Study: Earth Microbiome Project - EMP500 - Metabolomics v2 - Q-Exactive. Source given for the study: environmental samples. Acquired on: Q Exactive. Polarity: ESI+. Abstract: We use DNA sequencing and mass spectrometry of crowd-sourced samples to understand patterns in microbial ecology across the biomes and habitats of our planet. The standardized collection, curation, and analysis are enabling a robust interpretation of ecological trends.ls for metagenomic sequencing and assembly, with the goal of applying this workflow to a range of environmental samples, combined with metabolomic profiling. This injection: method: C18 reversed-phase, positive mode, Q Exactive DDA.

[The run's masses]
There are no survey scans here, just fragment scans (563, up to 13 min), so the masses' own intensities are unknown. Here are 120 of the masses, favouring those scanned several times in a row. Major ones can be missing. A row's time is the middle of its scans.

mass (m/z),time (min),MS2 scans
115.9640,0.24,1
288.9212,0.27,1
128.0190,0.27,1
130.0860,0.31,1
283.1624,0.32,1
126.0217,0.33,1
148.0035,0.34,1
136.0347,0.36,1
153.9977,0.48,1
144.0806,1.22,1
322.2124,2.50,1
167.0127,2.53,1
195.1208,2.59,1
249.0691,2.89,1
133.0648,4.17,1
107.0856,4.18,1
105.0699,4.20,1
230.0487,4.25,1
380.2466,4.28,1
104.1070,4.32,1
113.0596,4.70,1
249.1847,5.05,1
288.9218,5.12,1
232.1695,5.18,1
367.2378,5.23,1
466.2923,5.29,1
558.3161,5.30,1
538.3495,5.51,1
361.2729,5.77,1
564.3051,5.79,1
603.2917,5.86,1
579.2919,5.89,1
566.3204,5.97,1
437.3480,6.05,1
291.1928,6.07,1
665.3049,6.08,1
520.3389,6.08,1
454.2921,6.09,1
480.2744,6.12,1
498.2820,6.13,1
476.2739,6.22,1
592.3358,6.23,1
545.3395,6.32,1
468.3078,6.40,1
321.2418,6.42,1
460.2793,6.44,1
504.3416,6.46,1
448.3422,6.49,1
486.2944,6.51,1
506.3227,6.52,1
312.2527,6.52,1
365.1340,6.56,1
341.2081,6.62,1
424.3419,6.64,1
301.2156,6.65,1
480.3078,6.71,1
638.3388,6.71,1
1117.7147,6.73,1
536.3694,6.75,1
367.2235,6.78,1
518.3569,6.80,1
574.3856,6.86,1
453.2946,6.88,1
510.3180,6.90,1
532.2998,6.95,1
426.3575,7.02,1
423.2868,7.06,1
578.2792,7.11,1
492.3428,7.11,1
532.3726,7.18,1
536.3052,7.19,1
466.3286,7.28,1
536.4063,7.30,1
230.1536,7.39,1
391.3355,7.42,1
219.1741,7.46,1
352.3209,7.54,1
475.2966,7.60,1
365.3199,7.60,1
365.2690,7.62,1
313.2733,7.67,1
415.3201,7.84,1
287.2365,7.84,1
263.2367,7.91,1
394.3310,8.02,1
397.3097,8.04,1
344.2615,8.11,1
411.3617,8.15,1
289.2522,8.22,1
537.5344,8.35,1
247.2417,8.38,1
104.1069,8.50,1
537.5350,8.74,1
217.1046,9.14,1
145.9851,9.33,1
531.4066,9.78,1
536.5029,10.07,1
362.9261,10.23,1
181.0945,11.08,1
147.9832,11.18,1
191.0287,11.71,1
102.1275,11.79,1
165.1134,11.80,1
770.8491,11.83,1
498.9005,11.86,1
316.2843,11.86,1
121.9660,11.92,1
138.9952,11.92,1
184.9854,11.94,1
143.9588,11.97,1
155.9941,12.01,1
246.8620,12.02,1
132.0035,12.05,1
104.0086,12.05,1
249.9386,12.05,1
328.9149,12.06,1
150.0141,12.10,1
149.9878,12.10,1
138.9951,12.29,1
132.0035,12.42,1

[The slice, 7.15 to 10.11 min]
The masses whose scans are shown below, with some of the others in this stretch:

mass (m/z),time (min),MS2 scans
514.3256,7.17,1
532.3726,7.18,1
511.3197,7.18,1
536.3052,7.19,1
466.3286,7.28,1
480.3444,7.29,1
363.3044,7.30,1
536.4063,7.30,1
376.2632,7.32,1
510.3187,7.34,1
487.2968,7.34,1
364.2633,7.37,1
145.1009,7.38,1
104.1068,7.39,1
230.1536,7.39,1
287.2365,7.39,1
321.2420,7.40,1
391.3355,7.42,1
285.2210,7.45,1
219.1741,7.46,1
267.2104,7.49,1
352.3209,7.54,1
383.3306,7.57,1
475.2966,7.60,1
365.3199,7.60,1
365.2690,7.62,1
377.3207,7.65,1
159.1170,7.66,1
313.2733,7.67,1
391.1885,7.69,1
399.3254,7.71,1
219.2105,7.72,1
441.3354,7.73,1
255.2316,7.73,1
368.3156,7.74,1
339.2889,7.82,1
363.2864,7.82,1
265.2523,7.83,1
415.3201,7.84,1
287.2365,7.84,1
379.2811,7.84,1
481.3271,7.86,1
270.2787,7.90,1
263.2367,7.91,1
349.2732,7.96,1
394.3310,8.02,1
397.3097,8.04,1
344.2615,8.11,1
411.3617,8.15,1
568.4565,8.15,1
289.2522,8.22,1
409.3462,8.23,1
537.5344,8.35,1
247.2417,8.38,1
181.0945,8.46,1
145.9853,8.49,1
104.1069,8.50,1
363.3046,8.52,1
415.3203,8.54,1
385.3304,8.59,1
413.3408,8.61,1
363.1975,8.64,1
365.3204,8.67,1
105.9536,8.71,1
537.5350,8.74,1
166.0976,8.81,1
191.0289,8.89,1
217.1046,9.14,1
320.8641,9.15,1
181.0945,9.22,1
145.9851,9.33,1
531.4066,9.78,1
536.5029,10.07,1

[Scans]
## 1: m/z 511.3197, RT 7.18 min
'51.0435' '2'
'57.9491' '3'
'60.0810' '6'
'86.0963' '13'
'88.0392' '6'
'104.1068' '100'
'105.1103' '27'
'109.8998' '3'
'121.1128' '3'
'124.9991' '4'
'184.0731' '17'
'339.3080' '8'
Formula candidates: C27H47N2O5S+ 0.23. By mass alone: 104.1068 C5H14NO+, 88.0392 C3H6NO2+, 86.0963 C5H12N+, 60.0810 C3H10N+. Commonly read as 104.1068 (choline), though other structures fit.

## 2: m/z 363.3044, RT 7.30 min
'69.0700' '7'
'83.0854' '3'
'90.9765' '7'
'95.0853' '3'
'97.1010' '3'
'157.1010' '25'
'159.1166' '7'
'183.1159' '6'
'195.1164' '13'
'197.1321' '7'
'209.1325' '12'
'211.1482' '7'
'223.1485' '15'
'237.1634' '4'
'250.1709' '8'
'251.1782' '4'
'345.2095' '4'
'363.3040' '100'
The ion is C27H39+.
Assigned peaks: 69.0700 C5H9+ | 83.0854 C6H11+ | 95.0853 C7H11+ | 97.1010 C7H13+ | 157.1010 C12H13+ | 159.1166 C12H15+ | 183.1159 C14H15+ | 195.1164 C15H15+ | 197.1321 C15H17+ | 209.1325 C16H17+ | 211.1482 C16H19+ | 223.1485 C17H19+ | 237.1634 C18H21+ | 250.1709 C19H22+• | 251.1782 C19H23+ | 363.3040 C27H39+ (precursor)

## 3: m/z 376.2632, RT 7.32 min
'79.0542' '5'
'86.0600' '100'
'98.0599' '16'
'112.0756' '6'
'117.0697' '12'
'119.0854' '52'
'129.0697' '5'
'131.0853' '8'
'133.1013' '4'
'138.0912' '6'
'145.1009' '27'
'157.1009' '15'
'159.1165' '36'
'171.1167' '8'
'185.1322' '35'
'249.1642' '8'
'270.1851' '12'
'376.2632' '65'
Best ion formula, uncertain: C26H34NO+.
Assigned peaks: 79.0542 C6H7+ | 86.0600 C4H8NO+ | 98.0599 C5H8NO+ | 112.0756 C6H10NO+ | 117.0697 C9H9+ | 119.0854 C9H11+ | 129.0697 C10H9+ | 131.0853 C10H11+ | 133.1013 C10H13+ | 138.0912 C8H12NO+ | 145.1009 C11H13+ | 157.1009 C12H13+ | 159.1165 C12H15+ | 171.1167 C13H15+ | 185.1322 C14H17+ | 249.1642 C19H21+ | 270.1851 C18H24NO+ | 376.2632 C26H34NO+ (precursor)

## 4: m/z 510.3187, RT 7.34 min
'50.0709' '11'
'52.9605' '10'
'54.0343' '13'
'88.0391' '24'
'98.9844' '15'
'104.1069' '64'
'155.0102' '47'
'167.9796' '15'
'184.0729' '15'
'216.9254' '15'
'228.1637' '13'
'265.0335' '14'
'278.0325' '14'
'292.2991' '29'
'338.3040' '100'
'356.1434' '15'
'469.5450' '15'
Ion C24H49NO8P+, likely [M+H]+ of C24H48NO8P; structure open. Likely class: Glycerophospholipids.
Candidates for C24H48NO8P [M+H]+, with the chance of each: CCCCCCCCC=CCCCCCCCCNC(COP(=O)(O)OCC(O)CO)C(=O)O, p=0.53 | not listed, p=0.47
Assigned peaks: 54.0343 C3H4N+ | 88.0391 C3H6NO2+ | 98.9844 H4O4P+ | 104.1069 C5H14NO+ | 155.0102 C3H8O5P+ | 184.0729 C5H15NO4P+ | 292.2991 C20H38N+ | 338.3040 C21H40NO2+

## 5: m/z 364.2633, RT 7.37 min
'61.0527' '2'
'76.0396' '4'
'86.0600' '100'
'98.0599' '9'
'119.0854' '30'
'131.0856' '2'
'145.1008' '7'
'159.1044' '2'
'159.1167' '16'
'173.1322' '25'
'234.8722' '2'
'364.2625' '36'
The ion is C25H34NO+.
Assigned peaks: 86.0600 C4H8NO+ | 98.0599 C5H8NO+ | 119.0854 C9H11+ | 145.1008 C11H13+ | 159.1167 C12H15+ | 173.1322 C13H17+ | 364.2625 C25H34NO+ (precursor)

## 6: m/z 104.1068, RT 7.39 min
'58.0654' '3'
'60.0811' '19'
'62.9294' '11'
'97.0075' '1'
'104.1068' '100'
The ion is C5H14NO+. Likely class: Organonitrogen compounds. Possibly formed in the source.
Assigned peaks: 58.0654 C3H8N+ loss of C2H6O | 60.0811 C3H10N+ loss of C2H4O | 104.1068 C5H14NO+ (precursor)

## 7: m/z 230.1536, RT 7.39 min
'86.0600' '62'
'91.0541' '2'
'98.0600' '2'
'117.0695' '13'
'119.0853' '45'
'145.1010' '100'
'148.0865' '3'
The ion is C15H20NO+.
Assigned peaks: 86.0600 C4H8NO+ | 117.0695 C9H9+ | 119.0853 C9H11+ | 145.1010 C11H13+ loss of C4H7NO

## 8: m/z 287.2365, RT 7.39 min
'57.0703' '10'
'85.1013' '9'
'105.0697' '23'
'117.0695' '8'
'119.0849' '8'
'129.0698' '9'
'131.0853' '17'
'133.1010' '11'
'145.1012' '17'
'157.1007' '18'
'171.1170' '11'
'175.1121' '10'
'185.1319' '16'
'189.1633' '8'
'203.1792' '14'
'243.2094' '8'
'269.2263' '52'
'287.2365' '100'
The ion is C20H31O+.
Assigned peaks: 57.0703 C4H9+ | 85.1013 C6H13+ | 105.0697 C8H9+ | 117.0695 C9H9+ | 119.0849 C9H11+ | 129.0698 C10H9+ | 131.0853 C10H11+ | 133.1010 C10H13+ | 145.1012 C11H13+ | 157.1007 C12H13+ | 171.1170 C13H15+ | 175.1121 C12H15O+ | 185.1319 C14H17+ | 189.1633 C14H21+ loss of C6H10O | 203.1792 C15H23+ loss of C5H8O | 243.2094 C18H27+ loss of C2H4O | 269.2263 C20H29+ loss of H2O | 287.2365 C20H31O+ (precursor)

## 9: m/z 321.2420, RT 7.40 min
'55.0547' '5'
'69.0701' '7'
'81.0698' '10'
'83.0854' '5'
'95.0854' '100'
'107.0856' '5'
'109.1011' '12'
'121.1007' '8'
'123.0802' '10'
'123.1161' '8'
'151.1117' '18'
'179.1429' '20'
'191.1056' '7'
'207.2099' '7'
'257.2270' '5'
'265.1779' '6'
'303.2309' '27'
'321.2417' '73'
The ion is C20H33O3+.
Assigned peaks: 55.0547 C4H7+ | 69.0701 C5H9+ | 81.0698 C6H9+ | 83.0854 C6H11+ | 95.0854 C7H11+ | 107.0856 C8H11+ | 109.1011 C8H13+ | 121.1007 C9H13+ | 123.0802 C8H11O+ | 123.1161 C9H15+ | 151.1117 C10H15O+ | 179.1429 C12H19O+ | 191.1056 C12H15O2+ | 207.2099 C15H27+ | 257.2270 C19H29+ loss of CH2O2 + H2O | 303.2309 C20H31O2+ loss of H2O | 321.2417 C20H33O3+ (precursor)

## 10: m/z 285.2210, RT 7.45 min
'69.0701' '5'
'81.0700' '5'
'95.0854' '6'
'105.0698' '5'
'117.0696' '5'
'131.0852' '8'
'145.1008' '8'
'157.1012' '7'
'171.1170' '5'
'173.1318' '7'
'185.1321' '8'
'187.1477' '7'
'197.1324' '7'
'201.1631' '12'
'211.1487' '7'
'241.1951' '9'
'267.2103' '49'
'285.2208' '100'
A weak lead: FA 20:5, C20H30O2, [M+H-H2O]+.
Assigned peaks: 69.0701 C5H9+ | 81.0700 C6H9+ | 95.0854 C7H11+ | 105.0698 C8H9+ | 117.0696 C9H9+ | 131.0852 C10H11+ | 145.1008 C11H13+ | 157.1012 C12H13+ | 171.1170 C13H15+ | 173.1318 C13H17+ | 185.1321 C14H17+ | 187.1477 C14H19+ loss of C6H10O | 197.1324 C15H17+ loss of C5H12O | 201.1631 C15H21+ loss of C5H8O | 211.1487 C16H19+ loss of C4H10O | 241.1951 C18H25+ loss of C2H4O | 267.2103 C20H27+ loss of H2O | 285.2208 C20H29O+ (precursor)

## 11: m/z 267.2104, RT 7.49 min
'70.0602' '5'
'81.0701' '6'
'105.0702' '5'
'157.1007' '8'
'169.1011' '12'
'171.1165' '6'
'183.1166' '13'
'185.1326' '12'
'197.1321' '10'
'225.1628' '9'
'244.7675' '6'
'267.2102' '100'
Elutes with scan 10, and together they fit one molecule, C20H30O2, as [M+H-H2O]+ there and [M+H-2H2O]+ here. The ion is then C20H27+.
Assigned peaks: 81.0701 C6H9+ | 105.0702 C8H9+ | 157.1007 C12H13+ | 169.1011 C13H13+ loss of C7H14 | 171.1165 C13H15+ loss of C7H12 | 183.1166 C14H15+ loss of C6H12 | 185.1326 C14H17+ loss of C6H10 | 197.1321 C15H17+ loss of C5H10 | 225.1628 C17H21+ loss of C3H6 | 267.2102 C20H27+ (precursor)

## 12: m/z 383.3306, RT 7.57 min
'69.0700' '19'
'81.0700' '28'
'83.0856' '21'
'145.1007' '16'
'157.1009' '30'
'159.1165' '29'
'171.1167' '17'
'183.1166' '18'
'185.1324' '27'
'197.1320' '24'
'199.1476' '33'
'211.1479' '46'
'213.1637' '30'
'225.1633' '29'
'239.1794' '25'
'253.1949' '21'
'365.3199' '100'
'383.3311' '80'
The ion is C27H43O+. Likely class: Steroids and steroid derivatives.
Assigned peaks: 69.0700 C5H9+ | 81.0700 C6H9+ | 83.0856 C6H11+ | 145.1007 C11H13+ | 157.1009 C12H13+ | 159.1165 C12H15+ | 171.1167 C13H15+ | 183.1166 C14H15+ | 185.1324 C14H17+ | 197.1320 C15H17+ | 199.1476 C15H19+ | 211.1479 C16H19+ | 213.1637 C16H21+ | 225.1633 C17H21+ | 239.1794 C18H23+ | 253.1949 C19H25+ | 365.3199 C27H41+ loss of H2O | 383.3311 C27H43O+ (precursor)

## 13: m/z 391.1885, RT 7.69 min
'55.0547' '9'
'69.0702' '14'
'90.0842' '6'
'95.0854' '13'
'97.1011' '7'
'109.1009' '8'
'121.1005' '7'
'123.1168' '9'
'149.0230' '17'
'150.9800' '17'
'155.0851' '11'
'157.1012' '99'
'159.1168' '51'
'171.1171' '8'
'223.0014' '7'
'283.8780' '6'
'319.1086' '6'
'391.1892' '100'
By mass alone: 159.1168 C12H15+, 157.1012 C12H13+, 155.0851 C12H11+, 123.1168 C9H15+, 109.1009 C8H13+, 97.1011 C7H13+, 95.0854 C7H11+, 69.0702 C5H9+.

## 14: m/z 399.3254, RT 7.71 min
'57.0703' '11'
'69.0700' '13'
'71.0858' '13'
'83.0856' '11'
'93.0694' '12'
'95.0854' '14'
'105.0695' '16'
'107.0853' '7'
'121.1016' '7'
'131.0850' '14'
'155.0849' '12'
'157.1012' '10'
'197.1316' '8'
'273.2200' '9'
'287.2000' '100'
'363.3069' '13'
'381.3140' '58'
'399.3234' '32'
The ion is C27H43O2+. Likely class: Steroids and steroid derivatives.
Assigned peaks: 57.0703 C4H9+ | 69.0700 C5H9+ | 71.0858 C5H11+ | 83.0856 C6H11+ | 93.0694 C7H9+ | 95.0854 C7H11+ | 105.0695 C8H9+ | 107.0853 C8H11+ | 121.1016 C9H13+ | 131.0850 C10H11+ | 155.0849 C12H11+ | 157.1012 C12H13+ | 197.1316 C15H17+ | 273.2200 C19H29O+ | 287.2000 C19H27O2+ | 381.3140 C27H41O+ loss of H2O | 399.3234 C27H43O2+ (precursor)

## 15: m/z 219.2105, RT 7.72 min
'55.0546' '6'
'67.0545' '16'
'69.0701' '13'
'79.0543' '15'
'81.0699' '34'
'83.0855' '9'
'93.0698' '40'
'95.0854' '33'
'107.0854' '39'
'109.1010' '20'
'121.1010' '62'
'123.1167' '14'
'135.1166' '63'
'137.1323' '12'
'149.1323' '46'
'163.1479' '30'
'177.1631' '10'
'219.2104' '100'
The ion is C16H27+.
Assigned peaks: 55.0546 C4H7+ | 67.0545 C5H7+ | 69.0701 C5H9+ | 79.0543 C6H7+ | 81.0699 C6H9+ | 83.0855 C6H11+ | 93.0698 C7H9+ | 95.0854 C7H11+ | 107.0854 C8H11+ | 109.1010 C8H13+ | 121.1010 C9H13+ loss of C7H14 | 123.1167 C9H15+ loss of C7H12 | 135.1166 C10H15+ loss of C6H12 | 137.1323 C10H17+ loss of C6H10 | 149.1323 C11H17+ loss of C5H10 | 163.1479 C12H19+ loss of C4H8 | 177.1631 C13H21+ loss of C3H6 | 219.2104 C16H27+ (precursor)

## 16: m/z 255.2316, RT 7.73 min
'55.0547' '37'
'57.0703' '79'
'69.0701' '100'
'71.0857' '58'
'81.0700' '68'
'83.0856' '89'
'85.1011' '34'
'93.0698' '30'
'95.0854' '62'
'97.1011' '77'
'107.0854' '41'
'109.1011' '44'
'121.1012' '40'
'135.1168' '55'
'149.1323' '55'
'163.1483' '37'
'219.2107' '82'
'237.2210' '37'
The ion is C16H31O2+.
Assigned peaks: 55.0547 C4H7+ | 57.0703 C4H9+ | 69.0701 C5H9+ | 71.0857 C5H11+ | 81.0700 C6H9+ | 83.0856 C6H11+ | 85.1011 C6H13+ | 93.0698 C7H9+ | 95.0854 C7H11+ | 97.1011 C7H13+ | 107.0854 C8H11+ | 109.1011 C8H13+ | 121.1012 C9H13+ | 135.1168 C10H15+ | 219.2107 C16H27+ loss of 2 H2O | 237.2210 C16H29O+ loss of H2O

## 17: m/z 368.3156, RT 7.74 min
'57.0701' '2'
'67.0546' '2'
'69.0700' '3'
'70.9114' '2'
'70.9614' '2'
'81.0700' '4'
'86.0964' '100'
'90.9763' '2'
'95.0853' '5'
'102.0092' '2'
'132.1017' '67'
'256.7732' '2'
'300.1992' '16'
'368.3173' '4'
[M+H]+ of FA 16:1 amide of leucine, C22H41NO3.
Assigned peaks: 86.0964 C5H12N+ | 95.0853 C7H11+ | 132.1017 C6H14NO2+ | 368.3173 C22H42NO3+ (precursor)

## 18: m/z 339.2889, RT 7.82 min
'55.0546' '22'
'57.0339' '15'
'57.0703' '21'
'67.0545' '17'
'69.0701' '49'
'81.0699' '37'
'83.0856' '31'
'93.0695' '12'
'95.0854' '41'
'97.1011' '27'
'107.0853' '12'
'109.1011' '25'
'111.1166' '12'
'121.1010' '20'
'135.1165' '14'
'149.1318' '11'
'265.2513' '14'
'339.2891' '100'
Ion C21H39O3+, likely [M+H-H2O]+ of C21H40O4; structure open. Likely class: Glycerolipids.
Assigned peaks: 55.0546 C4H7+ | 57.0339 C3H5O+ | 57.0703 C4H9+ | 67.0545 C5H7+ | 69.0701 C5H9+ | 81.0699 C6H9+ | 83.0856 C6H11+ | 93.0695 C7H9+ | 95.0854 C7H11+ | 97.1011 C7H13+ | 107.0853 C8H11+ | 109.1011 C8H13+ | 111.1166 C8H15+ | 121.1010 C9H13+ | 135.1165 C10H15+ | 149.1318 C11H17+ | 265.2513 C18H33O+ loss of C3H6O2 | 339.2891 C21H39O3+ (precursor)

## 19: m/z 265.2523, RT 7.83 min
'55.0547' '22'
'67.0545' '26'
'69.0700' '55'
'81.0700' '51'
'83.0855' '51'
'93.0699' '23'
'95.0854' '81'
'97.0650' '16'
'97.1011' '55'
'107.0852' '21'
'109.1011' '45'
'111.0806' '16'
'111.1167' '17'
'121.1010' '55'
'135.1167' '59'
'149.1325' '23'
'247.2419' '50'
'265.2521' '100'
The ion is C18H33O+. Likely class: Fatty Acyls.
Assigned peaks: 55.0547 C4H7+ | 67.0545 C5H7+ | 69.0700 C5H9+ | 81.0700 C6H9+ | 83.0855 C6H11+ | 93.0699 C7H9+ | 95.0854 C7H11+ | 97.0650 C6H9O+ | 97.1011 C7H13+ | 107.0852 C8H11+ | 109.1011 C8H13+ | 111.0806 C7H11O+ | 111.1167 C8H15+ | 121.1010 C9H13+ | 135.1167 C10H15+ | 149.1325 C11H17+ | 247.2419 C18H31+ loss of H2O | 265.2521 C18H33O+ (precursor)

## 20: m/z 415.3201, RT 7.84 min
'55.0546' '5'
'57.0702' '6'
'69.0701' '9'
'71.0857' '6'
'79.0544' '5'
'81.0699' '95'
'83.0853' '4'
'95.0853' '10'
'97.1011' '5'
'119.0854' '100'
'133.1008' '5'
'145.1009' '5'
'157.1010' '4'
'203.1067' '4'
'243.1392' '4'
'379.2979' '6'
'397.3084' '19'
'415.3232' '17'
The ion is C27H43O3+.
Assigned peaks: 55.0546 C4H7+ | 57.0702 C4H9+ | 69.0701 C5H9+ | 71.0857 C5H11+ | 79.0544 C6H7+ | 81.0699 C6H9+ | 83.0853 C6H11+ | 95.0853 C7H11+ | 97.1011 C7H13+ | 119.0854 C9H11+ | 133.1008 C10H13+ | 145.1009 C11H13+ | 157.1010 C12H13+ | 203.1067 C13H15O2+ | 379.2979 C27H39O+ loss of 2 H2O | 397.3084 C27H41O2+ loss of H2O | 415.3232 C27H43O3+ (precursor)

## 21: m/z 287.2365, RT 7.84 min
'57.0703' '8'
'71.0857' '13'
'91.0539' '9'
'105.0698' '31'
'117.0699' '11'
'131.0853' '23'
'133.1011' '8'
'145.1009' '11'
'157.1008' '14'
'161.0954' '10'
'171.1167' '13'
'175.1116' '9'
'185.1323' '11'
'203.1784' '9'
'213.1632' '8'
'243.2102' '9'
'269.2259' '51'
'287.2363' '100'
The ion is C20H31O+.
Assigned peaks: 57.0703 C4H9+ | 71.0857 C5H11+ | 91.0539 C7H7+ | 105.0698 C8H9+ | 117.0699 C9H9+ | 131.0853 C10H11+ | 133.1011 C10H13+ | 145.1009 C11H13+ | 157.1008 C12H13+ | 161.0954 C11H13O+ | 171.1167 C13H15+ | 175.1116 C12H15O+ | 185.1323 C14H17+ | 203.1784 C15H23+ loss of C5H8O | 213.1632 C16H21+ loss of C4H10O | 243.2102 C18H27+ loss of C2H4O | 269.2259 C20H29+ loss of H2O | 287.2363 C20H31O+ (precursor)

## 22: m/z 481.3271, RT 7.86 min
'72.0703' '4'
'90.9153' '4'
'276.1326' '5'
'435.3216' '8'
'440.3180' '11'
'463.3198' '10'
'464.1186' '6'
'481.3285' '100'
Best ion formula, uncertain: C29H46NaO4+. Another ion of the same compound would help confirm this.

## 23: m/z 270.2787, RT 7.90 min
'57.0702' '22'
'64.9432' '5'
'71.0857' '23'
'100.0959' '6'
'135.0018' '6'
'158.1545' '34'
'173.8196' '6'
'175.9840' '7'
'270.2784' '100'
Ion C17H36NO+, likely [M+H]+ of C17H35NO; structure open.
Candidates for C17H35NO [M+H]+, with the chance of each: N,N-bis(2-ethylhexyl)formamide, CCCCC(CC)CN(C=O)CC(CC)CCCC, p=0.24 | N-octylnonanamide, CCCCCCCCNC(=O)CCCCCCCC, p=0.06 | N,N-dioctylformamide, CCCCCCCCN(C=O)CCCCCCCC, p=0.04 | not listed, p=0.66
Assigned peaks: 57.0702 C4H9+ | 71.0857 C5H11+ | 158.1545 C9H20NO+ | 270.2784 C17H36NO+ (precursor)

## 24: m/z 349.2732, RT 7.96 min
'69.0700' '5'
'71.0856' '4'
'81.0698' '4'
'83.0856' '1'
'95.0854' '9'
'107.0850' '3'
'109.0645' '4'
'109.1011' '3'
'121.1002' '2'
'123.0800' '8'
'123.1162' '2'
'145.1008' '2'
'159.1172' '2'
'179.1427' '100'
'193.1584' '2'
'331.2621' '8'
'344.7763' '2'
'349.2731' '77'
The ion is C22H37O3+.
Assigned peaks: 69.0700 C5H9+ | 71.0856 C5H11+ | 95.0854 C7H11+ | 109.0645 C7H9O+ | 123.0800 C8H11O+ | 179.1427 C12H19O+ | 331.2621 C22H35O2+ loss of H2O | 349.2731 C22H37O3+ (precursor)

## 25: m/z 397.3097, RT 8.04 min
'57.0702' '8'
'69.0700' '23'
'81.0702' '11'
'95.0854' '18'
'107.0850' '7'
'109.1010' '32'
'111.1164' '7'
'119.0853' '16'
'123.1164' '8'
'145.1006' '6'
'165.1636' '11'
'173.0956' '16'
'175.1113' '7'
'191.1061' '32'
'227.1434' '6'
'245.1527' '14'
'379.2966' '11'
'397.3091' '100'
The ion is C27H41O2+. Likely class: Steroids and steroid derivatives.
Assigned peaks: 57.0702 C4H9+ | 69.0700 C5H9+ | 81.0702 C6H9+ | 95.0854 C7H11+ | 107.0850 C8H11+ | 109.1010 C8H13+ | 111.1164 C8H15+ | 119.0853 C9H11+ | 123.1164 C9H15+ | 145.1006 C11H13+ | 165.1636 C12H21+ | 173.0956 C12H13O+ | 175.1113 C12H15O+ | 191.1061 C12H15O2+ | 227.1434 C16H19O+ | 245.1527 C16H21O2+ | 397.3091 C27H41O2+ (precursor)

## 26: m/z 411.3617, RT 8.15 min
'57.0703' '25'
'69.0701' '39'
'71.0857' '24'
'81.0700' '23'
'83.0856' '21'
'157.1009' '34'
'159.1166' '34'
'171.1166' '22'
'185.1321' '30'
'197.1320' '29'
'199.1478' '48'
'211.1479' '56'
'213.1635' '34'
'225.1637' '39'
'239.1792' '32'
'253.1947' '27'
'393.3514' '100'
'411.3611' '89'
The ion is C29H47O+.
Assigned peaks: 57.0703 C4H9+ | 69.0701 C5H9+ | 71.0857 C5H11+ | 81.0700 C6H9+ | 83.0856 C6H11+ | 157.1009 C12H13+ | 159.1166 C12H15+ | 171.1166 C13H15+ | 185.1321 C14H17+ | 197.1320 C15H17+ | 199.1478 C15H19+ | 211.1479 C16H19+ | 213.1635 C16H21+ | 225.1637 C17H21+ | 239.1792 C18H23+ | 253.1947 C19H25+ | 393.3514 C29H45+ loss of H2O | 411.3611 C29H47O+ (precursor)

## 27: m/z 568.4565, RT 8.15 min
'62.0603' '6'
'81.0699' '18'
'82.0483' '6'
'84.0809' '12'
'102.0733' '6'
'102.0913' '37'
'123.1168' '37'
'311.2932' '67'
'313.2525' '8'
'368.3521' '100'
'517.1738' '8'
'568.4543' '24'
The ion is C33H62NO6+. Likely class: Fatty Acyls.
Assigned peaks: 62.0603 C2H8NO+ | 81.0699 C6H9+ | 84.0809 C5H10N+ | 102.0913 C5H12NO+ | 123.1168 C9H15+ | 311.2932 C20H39O2+ | 368.3521 C23H46NO2+ | 568.4543 C33H62NO6+ (precursor)

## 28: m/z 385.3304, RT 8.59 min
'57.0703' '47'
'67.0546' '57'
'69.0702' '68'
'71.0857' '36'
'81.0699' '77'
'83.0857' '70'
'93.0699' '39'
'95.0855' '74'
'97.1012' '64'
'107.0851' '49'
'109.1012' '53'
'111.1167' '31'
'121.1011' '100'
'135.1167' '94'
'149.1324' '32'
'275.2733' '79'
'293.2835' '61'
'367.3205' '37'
Probably MG 20:1, C23H44O4, as [M+H]+.
Assigned peaks: 57.0703 C4H9+ | 67.0546 C5H7+ | 69.0702 C5H9+ | 71.0857 C5H11+ | 81.0699 C6H9+ | 83.0857 C6H11+ | 93.0699 C7H9+ | 95.0855 C7H11+ | 97.1012 C7H13+ | 107.0851 C8H11+ | 109.1012 C8H13+ | 111.1167 C8H15+ | 121.1011 C9H13+ | 135.1167 C10H15+ | 149.1324 C11H17+ | 275.2733 C20H35+ | 293.2835 C20H37O+ loss of C3H8O3 | 367.3205 C23H43O3+ loss of H2O

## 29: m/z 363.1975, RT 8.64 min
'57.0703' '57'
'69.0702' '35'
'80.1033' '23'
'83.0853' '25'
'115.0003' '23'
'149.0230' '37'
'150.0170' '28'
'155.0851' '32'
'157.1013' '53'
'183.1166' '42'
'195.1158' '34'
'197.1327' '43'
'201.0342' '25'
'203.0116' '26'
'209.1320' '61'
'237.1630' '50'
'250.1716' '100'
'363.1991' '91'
By mass alone: 157.1013 C12H13+, 155.0851 C12H11+, 83.0853 C6H11+, 69.0702 C5H9+.

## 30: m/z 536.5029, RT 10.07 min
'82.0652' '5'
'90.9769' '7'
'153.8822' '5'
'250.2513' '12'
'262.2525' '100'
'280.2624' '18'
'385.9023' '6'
A weak lead: Cer 34:2;O2, C34H65NO3, [M+H]+.
Assigned peaks: 82.0652 C5H8N+ | 262.2525 C18H32N+ | 280.2624 C18H34NO+

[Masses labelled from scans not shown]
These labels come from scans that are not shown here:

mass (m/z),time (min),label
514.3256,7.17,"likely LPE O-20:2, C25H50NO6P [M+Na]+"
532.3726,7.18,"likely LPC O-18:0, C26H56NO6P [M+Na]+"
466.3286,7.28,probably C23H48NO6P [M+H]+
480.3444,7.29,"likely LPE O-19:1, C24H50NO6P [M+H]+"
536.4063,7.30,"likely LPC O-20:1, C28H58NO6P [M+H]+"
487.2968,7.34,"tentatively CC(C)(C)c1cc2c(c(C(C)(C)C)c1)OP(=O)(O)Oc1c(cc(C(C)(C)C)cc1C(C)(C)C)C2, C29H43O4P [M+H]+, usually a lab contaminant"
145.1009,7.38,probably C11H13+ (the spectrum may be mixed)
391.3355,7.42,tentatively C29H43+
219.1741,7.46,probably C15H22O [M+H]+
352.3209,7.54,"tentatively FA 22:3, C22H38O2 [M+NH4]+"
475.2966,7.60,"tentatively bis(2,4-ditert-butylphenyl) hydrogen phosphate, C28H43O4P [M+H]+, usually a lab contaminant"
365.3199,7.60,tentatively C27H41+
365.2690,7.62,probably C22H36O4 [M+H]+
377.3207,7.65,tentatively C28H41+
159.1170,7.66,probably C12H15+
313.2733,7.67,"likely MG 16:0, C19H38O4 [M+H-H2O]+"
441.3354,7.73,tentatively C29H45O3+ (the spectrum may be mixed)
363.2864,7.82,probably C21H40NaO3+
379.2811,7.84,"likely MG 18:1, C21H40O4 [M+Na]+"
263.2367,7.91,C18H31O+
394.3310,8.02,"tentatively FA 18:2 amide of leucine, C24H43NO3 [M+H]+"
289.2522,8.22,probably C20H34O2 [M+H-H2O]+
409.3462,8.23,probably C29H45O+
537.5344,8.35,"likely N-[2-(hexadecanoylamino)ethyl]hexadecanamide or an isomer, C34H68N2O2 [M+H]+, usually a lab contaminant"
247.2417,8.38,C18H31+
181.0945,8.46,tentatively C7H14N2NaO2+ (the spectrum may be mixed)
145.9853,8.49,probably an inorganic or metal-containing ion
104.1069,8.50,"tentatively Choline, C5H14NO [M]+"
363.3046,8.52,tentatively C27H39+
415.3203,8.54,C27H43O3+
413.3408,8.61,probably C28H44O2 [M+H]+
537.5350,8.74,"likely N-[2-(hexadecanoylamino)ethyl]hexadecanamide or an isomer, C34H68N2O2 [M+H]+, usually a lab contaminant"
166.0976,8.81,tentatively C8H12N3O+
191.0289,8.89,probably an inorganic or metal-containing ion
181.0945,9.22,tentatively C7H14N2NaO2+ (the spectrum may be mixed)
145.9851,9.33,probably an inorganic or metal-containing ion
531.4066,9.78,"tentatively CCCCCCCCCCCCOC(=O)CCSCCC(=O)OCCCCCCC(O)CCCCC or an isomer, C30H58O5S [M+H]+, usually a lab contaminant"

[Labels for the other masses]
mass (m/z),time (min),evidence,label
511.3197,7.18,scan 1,unknown
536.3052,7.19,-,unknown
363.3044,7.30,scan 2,C27H39+
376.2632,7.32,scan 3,tentatively C26H34NO+
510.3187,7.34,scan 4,probably C24H48NO8P [M+H]+
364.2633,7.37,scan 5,C25H34NO+
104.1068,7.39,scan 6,C5H14NO+
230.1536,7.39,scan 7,C15H20NO+
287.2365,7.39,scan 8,C20H31O+
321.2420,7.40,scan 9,C20H33O3+
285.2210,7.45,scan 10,"tentatively FA 20:5, C20H30O2 [M+H-H2O]+"
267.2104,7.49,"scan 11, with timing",probably [M+H-2H2O]+ of the molecule that gives 285.2210 (tentatively FA 20:5)
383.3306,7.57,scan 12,C27H43O+
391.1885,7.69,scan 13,unknown
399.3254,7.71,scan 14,C27H43O2+
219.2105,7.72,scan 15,C16H27+
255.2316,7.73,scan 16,C16H31O2+
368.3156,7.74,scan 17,"FA 16:1 amide of leucine, C22H41NO3 [M+H]+"
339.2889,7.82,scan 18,probably C21H40O4 [M+H-H2O]+
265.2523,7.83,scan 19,C18H33O+
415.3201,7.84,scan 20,C27H43O3+
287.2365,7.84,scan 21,C20H31O+
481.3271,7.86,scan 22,tentatively C29H46NaO4+
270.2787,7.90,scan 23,probably C17H35NO [M+H]+
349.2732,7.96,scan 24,C22H37O3+
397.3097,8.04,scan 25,C27H41O2+
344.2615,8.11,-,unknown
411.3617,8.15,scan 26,C29H47O+
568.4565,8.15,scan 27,C33H62NO6+
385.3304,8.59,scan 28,"likely MG 20:1, C23H44O4 [M+H]+"
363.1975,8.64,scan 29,unknown
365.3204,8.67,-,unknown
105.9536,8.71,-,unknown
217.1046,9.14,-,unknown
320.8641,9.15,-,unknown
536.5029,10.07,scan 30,"tentatively Cer 34:2;O2, C34H65NO3 [M+H]+"

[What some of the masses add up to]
- At 7.45 min, 2 masses probably come from one molecule, tentatively FA 20:5 (C20H30O2): 285.2210 [M+H-H2O]+ and 267.2104 [M+H-2H2O]+.